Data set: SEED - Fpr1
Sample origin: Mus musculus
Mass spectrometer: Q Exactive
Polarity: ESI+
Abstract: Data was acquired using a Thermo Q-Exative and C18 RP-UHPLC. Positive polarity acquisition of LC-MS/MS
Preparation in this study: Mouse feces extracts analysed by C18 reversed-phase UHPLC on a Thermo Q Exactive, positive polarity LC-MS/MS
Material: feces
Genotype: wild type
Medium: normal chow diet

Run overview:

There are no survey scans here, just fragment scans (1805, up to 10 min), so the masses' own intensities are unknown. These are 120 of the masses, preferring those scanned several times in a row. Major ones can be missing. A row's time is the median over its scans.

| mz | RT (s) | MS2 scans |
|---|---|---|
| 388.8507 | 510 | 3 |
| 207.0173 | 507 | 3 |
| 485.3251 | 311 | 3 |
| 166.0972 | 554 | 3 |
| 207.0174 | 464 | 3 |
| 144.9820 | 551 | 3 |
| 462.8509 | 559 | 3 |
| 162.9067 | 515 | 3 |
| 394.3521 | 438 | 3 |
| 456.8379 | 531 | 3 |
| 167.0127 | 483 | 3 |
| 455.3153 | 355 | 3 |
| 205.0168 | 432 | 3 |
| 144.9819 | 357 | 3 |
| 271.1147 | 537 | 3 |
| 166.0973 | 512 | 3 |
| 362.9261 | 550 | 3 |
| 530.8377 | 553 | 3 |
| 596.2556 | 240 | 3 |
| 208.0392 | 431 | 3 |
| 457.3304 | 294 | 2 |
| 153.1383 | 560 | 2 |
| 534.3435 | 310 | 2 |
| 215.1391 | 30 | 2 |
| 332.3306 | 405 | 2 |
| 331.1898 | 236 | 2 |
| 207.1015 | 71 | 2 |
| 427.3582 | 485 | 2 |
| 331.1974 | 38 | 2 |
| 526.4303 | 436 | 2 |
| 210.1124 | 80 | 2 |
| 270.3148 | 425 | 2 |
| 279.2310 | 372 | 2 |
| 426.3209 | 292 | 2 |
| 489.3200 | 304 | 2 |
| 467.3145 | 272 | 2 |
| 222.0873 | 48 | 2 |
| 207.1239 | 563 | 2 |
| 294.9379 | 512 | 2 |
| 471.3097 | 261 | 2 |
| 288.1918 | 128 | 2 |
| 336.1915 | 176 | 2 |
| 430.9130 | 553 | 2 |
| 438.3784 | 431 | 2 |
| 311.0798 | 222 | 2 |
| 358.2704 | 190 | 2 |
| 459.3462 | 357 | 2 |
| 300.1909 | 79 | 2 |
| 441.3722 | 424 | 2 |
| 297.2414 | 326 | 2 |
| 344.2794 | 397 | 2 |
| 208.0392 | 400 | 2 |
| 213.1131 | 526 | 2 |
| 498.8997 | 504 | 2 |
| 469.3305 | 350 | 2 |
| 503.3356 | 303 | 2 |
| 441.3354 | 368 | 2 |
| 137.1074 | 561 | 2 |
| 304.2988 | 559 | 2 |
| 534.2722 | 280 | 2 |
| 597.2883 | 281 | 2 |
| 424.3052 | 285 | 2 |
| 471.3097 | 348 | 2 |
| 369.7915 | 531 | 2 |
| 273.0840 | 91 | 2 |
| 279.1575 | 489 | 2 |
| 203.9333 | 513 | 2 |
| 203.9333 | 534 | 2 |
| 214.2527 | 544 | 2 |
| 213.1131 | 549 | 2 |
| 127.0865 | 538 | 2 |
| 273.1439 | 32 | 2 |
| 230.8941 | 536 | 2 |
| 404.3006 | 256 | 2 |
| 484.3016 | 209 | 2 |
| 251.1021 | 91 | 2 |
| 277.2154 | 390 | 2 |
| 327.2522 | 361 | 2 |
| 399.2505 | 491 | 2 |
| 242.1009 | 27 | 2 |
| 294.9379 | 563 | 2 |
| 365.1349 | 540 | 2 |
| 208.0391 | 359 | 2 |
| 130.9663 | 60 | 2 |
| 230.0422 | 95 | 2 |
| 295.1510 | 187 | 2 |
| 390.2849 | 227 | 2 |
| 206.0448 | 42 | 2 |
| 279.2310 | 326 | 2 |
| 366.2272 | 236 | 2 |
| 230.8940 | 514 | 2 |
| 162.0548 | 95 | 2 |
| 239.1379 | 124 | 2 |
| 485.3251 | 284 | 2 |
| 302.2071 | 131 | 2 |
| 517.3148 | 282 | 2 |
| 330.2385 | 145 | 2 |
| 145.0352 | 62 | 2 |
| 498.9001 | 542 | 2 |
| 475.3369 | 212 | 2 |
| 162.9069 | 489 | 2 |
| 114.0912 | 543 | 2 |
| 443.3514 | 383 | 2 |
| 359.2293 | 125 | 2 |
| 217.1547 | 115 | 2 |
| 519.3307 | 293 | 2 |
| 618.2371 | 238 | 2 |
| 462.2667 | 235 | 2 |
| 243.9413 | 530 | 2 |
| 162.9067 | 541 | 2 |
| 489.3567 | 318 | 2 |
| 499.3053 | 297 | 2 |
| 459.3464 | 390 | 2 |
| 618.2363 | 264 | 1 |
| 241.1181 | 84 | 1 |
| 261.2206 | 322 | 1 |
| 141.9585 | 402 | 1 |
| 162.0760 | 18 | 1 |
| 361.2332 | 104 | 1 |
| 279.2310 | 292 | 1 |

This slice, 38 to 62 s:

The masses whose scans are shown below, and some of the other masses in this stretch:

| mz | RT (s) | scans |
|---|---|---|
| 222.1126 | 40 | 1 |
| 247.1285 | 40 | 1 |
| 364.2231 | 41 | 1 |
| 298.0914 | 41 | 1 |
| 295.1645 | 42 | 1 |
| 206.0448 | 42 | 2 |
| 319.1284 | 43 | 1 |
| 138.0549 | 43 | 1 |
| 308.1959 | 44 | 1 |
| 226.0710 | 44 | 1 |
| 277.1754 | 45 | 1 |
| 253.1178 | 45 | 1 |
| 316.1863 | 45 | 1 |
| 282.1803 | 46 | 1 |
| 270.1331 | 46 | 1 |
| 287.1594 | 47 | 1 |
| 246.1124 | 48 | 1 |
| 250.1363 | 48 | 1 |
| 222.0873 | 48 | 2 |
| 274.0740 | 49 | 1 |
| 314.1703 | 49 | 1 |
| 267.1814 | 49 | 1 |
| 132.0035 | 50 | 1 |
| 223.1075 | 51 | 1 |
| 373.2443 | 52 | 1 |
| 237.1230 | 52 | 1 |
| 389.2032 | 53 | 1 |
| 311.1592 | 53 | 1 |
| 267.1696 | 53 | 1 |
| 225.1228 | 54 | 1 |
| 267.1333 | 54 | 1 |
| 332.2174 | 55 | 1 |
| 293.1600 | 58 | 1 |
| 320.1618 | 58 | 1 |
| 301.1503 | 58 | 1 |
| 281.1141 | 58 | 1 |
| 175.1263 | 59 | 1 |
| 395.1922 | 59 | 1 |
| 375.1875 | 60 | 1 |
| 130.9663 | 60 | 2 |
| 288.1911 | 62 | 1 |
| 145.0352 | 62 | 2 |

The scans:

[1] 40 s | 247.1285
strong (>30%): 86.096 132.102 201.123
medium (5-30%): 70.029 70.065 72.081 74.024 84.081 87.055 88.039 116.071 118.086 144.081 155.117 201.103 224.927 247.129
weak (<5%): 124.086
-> Likely formula C10H18N2O5 ([M+H]+, ion C10H19N2O5+). Estimated probability 0.95.
Possible structures for C10H18N2O5 [M+H]+ (probability): beta-Aspartylleucine, CC(C)CC(NC(=O)CC(N)C(=O)O)C(=O)O: 0.43 | Asp-Ile, CCC(C)C(NC(=O)C(N)CC(=O)O)C(=O)O: 0.03 | none of these: 0.54
Fragment ions: 247.129 precursor | 201.123 C9H17N2O3+ | 155.117 C8H15N2O+ | 132.102 C6H14NO2+ | 118.086 C5H12NO2+ | 116.071 C5H10NO2+ | 88.039 C3H6NO2+ | 87.055 C3H7N2O+ | 86.096 C5H12N+ | 84.081 C5H10N+ | 74.024 C2H4NO2+ | 72.081 C4H10N+ | 70.065 C4H8N+ | 70.029 C3H4NO+

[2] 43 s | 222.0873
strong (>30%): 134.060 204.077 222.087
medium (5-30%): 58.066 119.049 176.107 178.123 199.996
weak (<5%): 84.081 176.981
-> Likely formula C10H11N3O3 ([M+H]+, ion C10H12N3O3+). Estimated probability 0.83.
Fragment ions: 222.087 precursor | 204.077 C10H10N3O2+ | 134.060 C8H8NO+ | 119.049 C8H7O+ | 58.066 C3H8N+

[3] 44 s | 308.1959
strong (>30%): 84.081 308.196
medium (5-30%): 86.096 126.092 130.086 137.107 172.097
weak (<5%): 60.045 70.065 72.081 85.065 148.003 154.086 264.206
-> Composition C16H26N3O3+; not identified further. Estimated probability 1.00. Likely class: Carboxylic acids and derivatives.
Possible structures for C16H25N3O3 [M+H]+ (probability): CC(=O)NC(CCCCn1c(C)nc2c1CCCC2)C(=O)O (in silico): 0.09 | CC(=O)NC(CCCCn1ccnc1C1CCCC1)C(=O)O (in silico): 0.04 | none of these: 0.87
Fragment ions: 308.196 precursor | 264.206 C15H26N3O+ | 172.097 C8H14NO3+ | 154.086 C8H12NO2+ | 137.107 C8H13N2+ | 130.086 C6H12NO2+ | 126.092 C7H12NO+ | 86.096 C5H12N+ | 85.065 C5H9O+ | 84.081 C5H10N+ | 72.081 C4H10N+ | 70.065 C4H8N+ | 60.045 C2H6NO+

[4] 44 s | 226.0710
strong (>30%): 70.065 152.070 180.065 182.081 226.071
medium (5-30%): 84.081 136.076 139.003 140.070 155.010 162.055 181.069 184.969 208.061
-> Likely formula C10H11NO5 ([M+H]+, ion C10H12NO5+). Estimated probability 0.78.
Fragment ions: 226.071 precursor | 208.061 C10H10NO4+ | 182.081 C9H12NO3+ | 180.065 C9H10NO3+ | 162.055 C9H8NO2+ | 152.070 C8H10NO2+ | 140.070 C7H10NO2+ | 136.076 C8H10NO+ | 70.065 C4H8N+

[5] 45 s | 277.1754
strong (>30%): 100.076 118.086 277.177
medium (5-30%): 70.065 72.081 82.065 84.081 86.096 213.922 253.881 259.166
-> Likely formula C12H24N2O5 ([M+H]+, ion C12H25N2O5+). Estimated probability 0.98. Likely class: Carboxylic acids and derivatives.
Fragment ions: 277.177 precursor | 259.166 C12H23N2O4+ | 118.086 C5H12NO2+ | 100.076 C5H10NO+ | 86.096 C5H12N+ | 84.081 C5H10N+ | 82.065 C5H8N+ | 72.081 C4H10N+ | 70.065 C4H8N+

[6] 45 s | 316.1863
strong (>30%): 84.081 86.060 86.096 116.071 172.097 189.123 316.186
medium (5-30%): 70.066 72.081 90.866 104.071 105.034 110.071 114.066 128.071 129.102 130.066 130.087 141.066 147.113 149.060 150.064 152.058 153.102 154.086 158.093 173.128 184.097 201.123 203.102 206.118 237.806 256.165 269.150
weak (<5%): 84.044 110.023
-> Likely formula C14H25N3O5 ([M+H]+, ion C14H26N3O5+). Estimated probability 0.97.
Possible structures for C14H25N3O5 [M+H]+ (probability): Leu-Ser-Pro, CC(C)CC(N)C(=O)NC(CO)C(=O)N1CCCC1C(=O)O: 0.10 | Ser-Leu-Pro, CC(C)CC(NC(=O)C(N)CO)C(=O)N1CCCC1C(=O)O: 0.03 | Ser-Ile-Pro, CCC(C)C(NC(=O)C(N)CO)C(=O)N1CCCC1C(=O)O: 0.03 | none of these: 0.84
Fragment ions: 316.186 precursor | 269.150 C13H21N2O4+ | 256.165 C12H22N3O3+ | 206.118 C12H16NO2+ | 203.102 C8H15N2O4+ | 201.123 C9H17N2O3+ | 189.123 C8H17N2O3+ | 184.097 C9H14NO3+ | 173.128 C8H17N2O2+ | 172.097 C8H14NO3+ | 158.093 C6H12N3O2+ | 154.086 C8H12NO2+ | 153.102 C8H13N2O+ | 149.060 C9H9O2+ | 147.113 C6H15N2O2+ | 141.066 C6H9N2O2+ | 130.087 C6H12NO2+ | 130.066 C9H8N+ | 129.102 C6H13N2O+ | 128.071 C6H10NO2+ | 116.071 C5H10NO2+ | 114.066 C4H8N3O+ | 110.071 C5H8N3+ | 110.023 C5H4NO2+ | 105.034 C7H5O+ | 104.071 C4H10NO2+ | 86.096 C5H12N+ | 86.060 C4H8NO+ | 84.081 C5H10N+ | 84.044 C4H6NO+ | 72.081 C4H10N+ | 70.066 C4H8N+

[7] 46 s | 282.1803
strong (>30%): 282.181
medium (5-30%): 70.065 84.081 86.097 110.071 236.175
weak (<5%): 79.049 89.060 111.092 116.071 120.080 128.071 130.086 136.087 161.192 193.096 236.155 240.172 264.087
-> Likely formula C14H23N3O3 ([M+H]+, ion C14H24N3O3+). Estimated probability 0.81. Likely class: Carboxylic acids and derivatives.
Possible structures for C14H23N3O3 [M+H]+ (probability): His-C8:0, CCCCCCCC(=O)NC(Cc1ncc[nH]1)C(=O)O: 0.15 | 3-(1H-imidazol-5-yl)-2-(octanoylamino)propanoic acid, CCCCCCCC(=O)NC(Cc1cnc[nH]1)C(=O)O: 0.05 | none of these: 0.80
Fragment ions: 282.181 precursor | 236.175 C13H22N3O+ | 193.096 C10H13N2O2+ | 136.087 C7H10N3+ | 130.086 C6H12NO2+ | 128.071 C6H10NO2+ | 120.080 C8H10N+ | 116.071 C5H10NO2+ | 111.092 C6H11N2+ | 110.071 C5H8N3+ | 86.097 C5H12N+ | 84.081 C5H10N+ | 70.065 C4H8N+

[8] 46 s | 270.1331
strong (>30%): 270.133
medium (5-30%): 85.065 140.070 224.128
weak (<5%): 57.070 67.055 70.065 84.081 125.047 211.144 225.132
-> Likely formula C13H19NO5 ([M+H]+, ion C13H20NO5+). Estimated probability 0.92.
Fragment ions: 270.133 precursor | 224.128 C12H18NO3+ | 140.070 C7H10NO2+ | 85.065 C5H9O+ | 84.081 C5H10N+ | 70.065 C4H8N+ | 67.055 C5H7+ | 57.070 C4H9+

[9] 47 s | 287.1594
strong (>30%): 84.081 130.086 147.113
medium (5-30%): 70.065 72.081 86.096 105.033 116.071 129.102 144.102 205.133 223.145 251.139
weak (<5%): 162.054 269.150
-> Likely formula C13H22N2O5 ([M+H]+, ion C13H23N2O5+). Estimated probability 0.75. Likely class: Carboxylic acids and derivatives.
Fragment ions: 269.150 C13H21N2O4+ | 251.139 C13H19N2O3+ | 223.145 C12H19N2O2+ | 205.133 C12H17N2O+ | 147.113 C6H15N2O2+ | 144.102 C7H14NO2+ | 130.086 C6H12NO2+ | 129.102 C6H13N2O+ | 116.071 C5H10NO2+ | 105.033 C7H5O+ | 86.096 C5H12N+ | 84.081 C5H10N+ | 72.081 C4H10N+ | 70.065 C4H8N+

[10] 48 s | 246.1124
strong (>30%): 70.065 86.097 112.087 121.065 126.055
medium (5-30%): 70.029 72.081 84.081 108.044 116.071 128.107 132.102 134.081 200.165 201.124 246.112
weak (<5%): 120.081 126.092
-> Composition C14H16NO3+; not identified further. Estimated probability 0.97.
Fragment ions: 246.112 precursor | 126.092 C7H12NO+ | 126.055 C6H8NO2+ | 121.065 C8H9O+ | 120.081 C8H10N+ | 116.071 C5H10NO2+ | 108.044 C6H6NO+ | 84.081 C5H10N+ | 72.081 C4H10N+ | 70.065 C4H8N+ | 70.029 C3H4NO+

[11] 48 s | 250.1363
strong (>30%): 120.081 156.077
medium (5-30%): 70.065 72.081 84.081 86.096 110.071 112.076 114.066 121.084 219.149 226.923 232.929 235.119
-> By mass alone: 120.081 C8H10N+, 110.071 C5H8N3+, 86.096 C5H12N+, 84.081 C5H10N+, 72.081 C4H10N+, 70.065 C4H8N+. Often a marker: 120.081 (phenylalanine immonium), 110.071 (histidine immonium), 70.065 (proline immonium); isomers are possible.

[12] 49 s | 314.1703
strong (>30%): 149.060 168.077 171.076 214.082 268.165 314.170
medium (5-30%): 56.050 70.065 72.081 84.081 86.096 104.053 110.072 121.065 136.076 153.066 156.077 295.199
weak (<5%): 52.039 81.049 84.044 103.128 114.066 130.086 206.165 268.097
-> Tentative composition C14H24N3O5+. Another ion of the same compound would help confirm this. Estimated probability 0.81.
Fragment ions: 314.170 precursor | 268.165 C13H22N3O3+ | 214.082 C8H12N3O4+ | 206.165 C12H20N3+ | 171.076 C7H11N2O3+ | 168.077 C7H10N3O2+ | 156.077 C6H10N3O2+ | 153.066 C7H9N2O2+ | 149.060 C9H9O2+ | 136.076 C8H10NO+ | 130.086 C6H12NO2+ | 121.065 C8H9O+ | 114.066 C4H8N3O+ | 110.072 C5H8N3+ | 86.096 C5H12N+ | 84.081 C5H10N+ | 84.044 C4H6NO+ | 72.081 C4H10N+ | 70.065 C4H8N+ | 56.050 C3H6N+

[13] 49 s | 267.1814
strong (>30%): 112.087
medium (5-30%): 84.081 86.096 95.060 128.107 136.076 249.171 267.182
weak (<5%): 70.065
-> Likely formula C13H22N4O2 ([M+H]+, ion C13H23N4O2+). Estimated probability 0.98. Likely class: Carboxylic acids and derivatives.
Possible structures for C13H22N4O2 [M+H]+ (probability): CCC(C)C(NC(C)=O)C(=O)NCCc1cnc[nH]1 (in silico): 0.12 | CC(=O)NC(CC(C)C)C(=O)NCCc1c[nH]cn1 (in silico): 0.04 | none of these: 0.84
Fragment ions: 267.182 precursor | 249.171 C13H21N4O+ | 136.076 C8H10NO+ | 128.107 C7H14NO+ | 112.087 C5H10N3+ | 95.060 C5H7N2+ | 86.096 C5H12N+ | 84.081 C5H10N+ | 70.065 C4H8N+

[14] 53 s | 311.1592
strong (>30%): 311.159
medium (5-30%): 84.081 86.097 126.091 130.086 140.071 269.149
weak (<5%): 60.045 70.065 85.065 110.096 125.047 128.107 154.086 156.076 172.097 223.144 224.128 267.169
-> Likely formula C15H22N2O5 ([M+H]+, ion C15H23N2O5+). Estimated probability 0.98. Likely class: Carboxylic acids and derivatives.
Possible structures for C15H22N2O5 [M+H]+ (probability): COc1cn(CCCCC(NC(C)=O)C(=O)O)c(C)cc1=O (in silico): 0.07 | CCc1c(O)c(=O)ccn1CCCCC(NC(C)=O)C(=O)O (in silico): 0.03 | none of these: 0.90
Fragment ions: 311.159 precursor | 269.149 C13H21N2O4+ | 267.169 C14H23N2O3+ | 224.128 C12H18NO3+ | 223.144 C12H19N2O2+ | 172.097 C8H14NO3+ | 154.086 C8H12NO2+ | 140.071 C7H10NO2+ | 130.086 C6H12NO2+ | 128.107 C7H14NO+ | 126.091 C7H12NO+ | 110.096 C7H12N+ | 86.097 C5H12N+ | 85.065 C5H9O+ | 84.081 C5H10N+ | 70.065 C4H8N+ | 60.045 C2H6NO+

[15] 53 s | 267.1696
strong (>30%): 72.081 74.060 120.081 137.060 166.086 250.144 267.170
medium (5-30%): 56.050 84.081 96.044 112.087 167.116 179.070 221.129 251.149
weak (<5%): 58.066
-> Composition C14H23N2O3+; not identified further. Estimated probability 0.99. Likely class: Phenols.
Fragment ions: 267.170 precursor | 250.144 C14H20NO3+ | 221.129 C12H17N2O2+ | 179.070 C10H11O3+ | 166.086 C9H12NO2+ | 137.060 C8H9O2+ | 120.081 C8H10N+ | 96.044 C5H6NO+ | 84.081 C5H10N+ | 74.060 C3H8NO+ | 72.081 C4H10N+ | 58.066 C3H8N+ | 56.050 C3H6N+

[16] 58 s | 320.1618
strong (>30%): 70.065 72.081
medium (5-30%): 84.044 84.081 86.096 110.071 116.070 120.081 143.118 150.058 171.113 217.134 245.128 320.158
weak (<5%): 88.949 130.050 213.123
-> [M+H]+ of C16H21N3O4; probably Pro-Phe-Gly, O=C(O)CNC(=O)C(Cc1ccccc1)NC(=O)C1CCCN1 or a near isomer. Estimated probability 0.72. Likely class: Polypeptides.
Fragment ions: 320.158 precursor | 245.128 C14H17N2O2+ | 217.134 C13H17N2O+ | 213.123 C10H17N2O3+ | 171.113 C8H15N2O2+ | 143.118 C7H15N2O+ | 130.050 C5H8NO3+ | 120.081 C8H10N+ | 116.070 C5H10NO2+ | 110.071 C5H8N3+ | 86.096 C5H12N+ | 84.081 C5H10N+ | 84.044 C4H6NO+ | 72.081 C4H10N+ | 70.065 C4H8N+

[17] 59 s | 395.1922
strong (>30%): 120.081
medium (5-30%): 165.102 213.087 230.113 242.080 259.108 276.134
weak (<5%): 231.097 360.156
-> Likely formula C18H26N4O6 ([M+H]+, ion C18H27N4O6+). Estimated probability 0.99. Likely class: Polypeptides.
Possible structures for C18H26N4O6 [M+H]+ (probability): Phe-Gln-Thr, CC(O)C(NC(=O)C(CCC(N)=O)NC(=O)C(N)Cc1ccccc1)C(=O)O: 0.48 | none of these: 0.52
Fragment ions: 360.156 C18H22N3O5+ | 276.134 C14H18N3O3+ | 259.108 C14H15N2O3+ | 231.097 C9H15N2O5+ | 230.113 C9H16N3O4+ | 213.087 C9H13N2O4+ | 165.102 C9H13N2O+ | 120.081 C8H10N+

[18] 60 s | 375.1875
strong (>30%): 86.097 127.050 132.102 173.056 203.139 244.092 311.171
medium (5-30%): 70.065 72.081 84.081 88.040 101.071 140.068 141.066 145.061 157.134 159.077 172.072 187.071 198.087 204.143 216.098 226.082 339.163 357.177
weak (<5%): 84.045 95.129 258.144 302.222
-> Likely formula C15H26N4O7 ([M+H]+, ion C15H27N4O7+). Estimated probability 0.98.
Fragment ions: 357.177 C15H25N4O6+ | 311.171 C14H23N4O4+ | 258.144 C11H20N3O4+ | 244.092 C9H14N3O5+ | 226.082 C9H12N3O4+ | 216.098 C8H14N3O4+ | 203.139 C9H19N2O3+ | 198.087 C8H12N3O3+ | 187.071 C7H11N2O4+ | 173.056 C6H9N2O4+ | 172.072 C6H10N3O3+ | 159.077 C6H11N2O3+ | 157.134 C8H17N2O+ | 145.061 C5H9N2O3+ | 141.066 C6H9N2O2+ | 140.068 C5H8N4O+• | 132.102 C6H14NO2+ | 127.050 C5H7N2O2+ | 101.071 C4H9N2O+ | 88.040 C3H6NO2+ | 86.097 C5H12N+ | 84.081 C5H10N+ | 84.045 C4H6NO+ | 72.081 C4H10N+ | 70.065 C4H8N+

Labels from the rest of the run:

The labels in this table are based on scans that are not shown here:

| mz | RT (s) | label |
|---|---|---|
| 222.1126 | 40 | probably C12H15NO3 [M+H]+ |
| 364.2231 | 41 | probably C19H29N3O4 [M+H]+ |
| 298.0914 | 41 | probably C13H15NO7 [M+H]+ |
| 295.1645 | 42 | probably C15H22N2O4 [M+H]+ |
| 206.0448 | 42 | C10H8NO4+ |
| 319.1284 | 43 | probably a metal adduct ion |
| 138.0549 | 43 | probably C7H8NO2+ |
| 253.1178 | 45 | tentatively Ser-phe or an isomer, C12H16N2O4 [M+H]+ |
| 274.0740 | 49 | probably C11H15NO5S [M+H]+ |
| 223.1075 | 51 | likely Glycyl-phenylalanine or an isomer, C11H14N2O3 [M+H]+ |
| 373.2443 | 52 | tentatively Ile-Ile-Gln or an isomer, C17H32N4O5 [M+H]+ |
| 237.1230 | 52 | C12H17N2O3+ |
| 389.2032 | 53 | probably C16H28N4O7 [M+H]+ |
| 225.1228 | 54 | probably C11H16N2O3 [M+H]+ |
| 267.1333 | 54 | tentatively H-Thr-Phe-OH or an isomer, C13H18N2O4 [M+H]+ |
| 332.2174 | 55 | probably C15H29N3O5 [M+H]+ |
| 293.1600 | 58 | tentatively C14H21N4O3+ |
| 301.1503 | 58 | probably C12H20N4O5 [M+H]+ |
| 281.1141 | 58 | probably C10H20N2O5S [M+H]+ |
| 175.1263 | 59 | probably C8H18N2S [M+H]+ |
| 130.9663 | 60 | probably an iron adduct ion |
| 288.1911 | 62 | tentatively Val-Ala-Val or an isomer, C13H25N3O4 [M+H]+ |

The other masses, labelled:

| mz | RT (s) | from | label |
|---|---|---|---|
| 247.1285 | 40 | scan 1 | probably C10H18N2O5 [M+H]+ |
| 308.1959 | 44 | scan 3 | C16H26N3O3+ |
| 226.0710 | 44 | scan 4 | probably C10H11NO5 [M+H]+ |
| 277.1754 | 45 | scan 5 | probably C12H24N2O5 [M+H]+ |
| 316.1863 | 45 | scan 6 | probably C14H25N3O5 [M+H]+ |
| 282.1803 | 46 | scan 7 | probably C14H23N3O3 [M+H]+ |
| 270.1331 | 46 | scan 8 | probably C13H19NO5 [M+H]+ |
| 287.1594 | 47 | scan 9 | probably C13H22N2O5 [M+H]+ |
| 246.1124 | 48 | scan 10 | C14H16NO3+ |
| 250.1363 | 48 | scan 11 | unassigned |
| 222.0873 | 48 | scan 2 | probably C10H11N3O3 [M+H]+ |
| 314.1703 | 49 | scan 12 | tentatively C14H24N3O5+ |
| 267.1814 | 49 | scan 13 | probably C13H22N4O2 [M+H]+ |
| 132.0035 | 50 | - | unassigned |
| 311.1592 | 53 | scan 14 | probably C15H22N2O5 [M+H]+ |
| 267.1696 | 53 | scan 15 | C14H23N2O3+ |
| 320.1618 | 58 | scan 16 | likely Pro-Phe-Gly or an isomer, C16H21N3O4 [M+H]+ |
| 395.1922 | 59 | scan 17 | probably C18H26N4O6 [M+H]+ |
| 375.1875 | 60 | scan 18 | probably C15H26N4O7 [M+H]+ |
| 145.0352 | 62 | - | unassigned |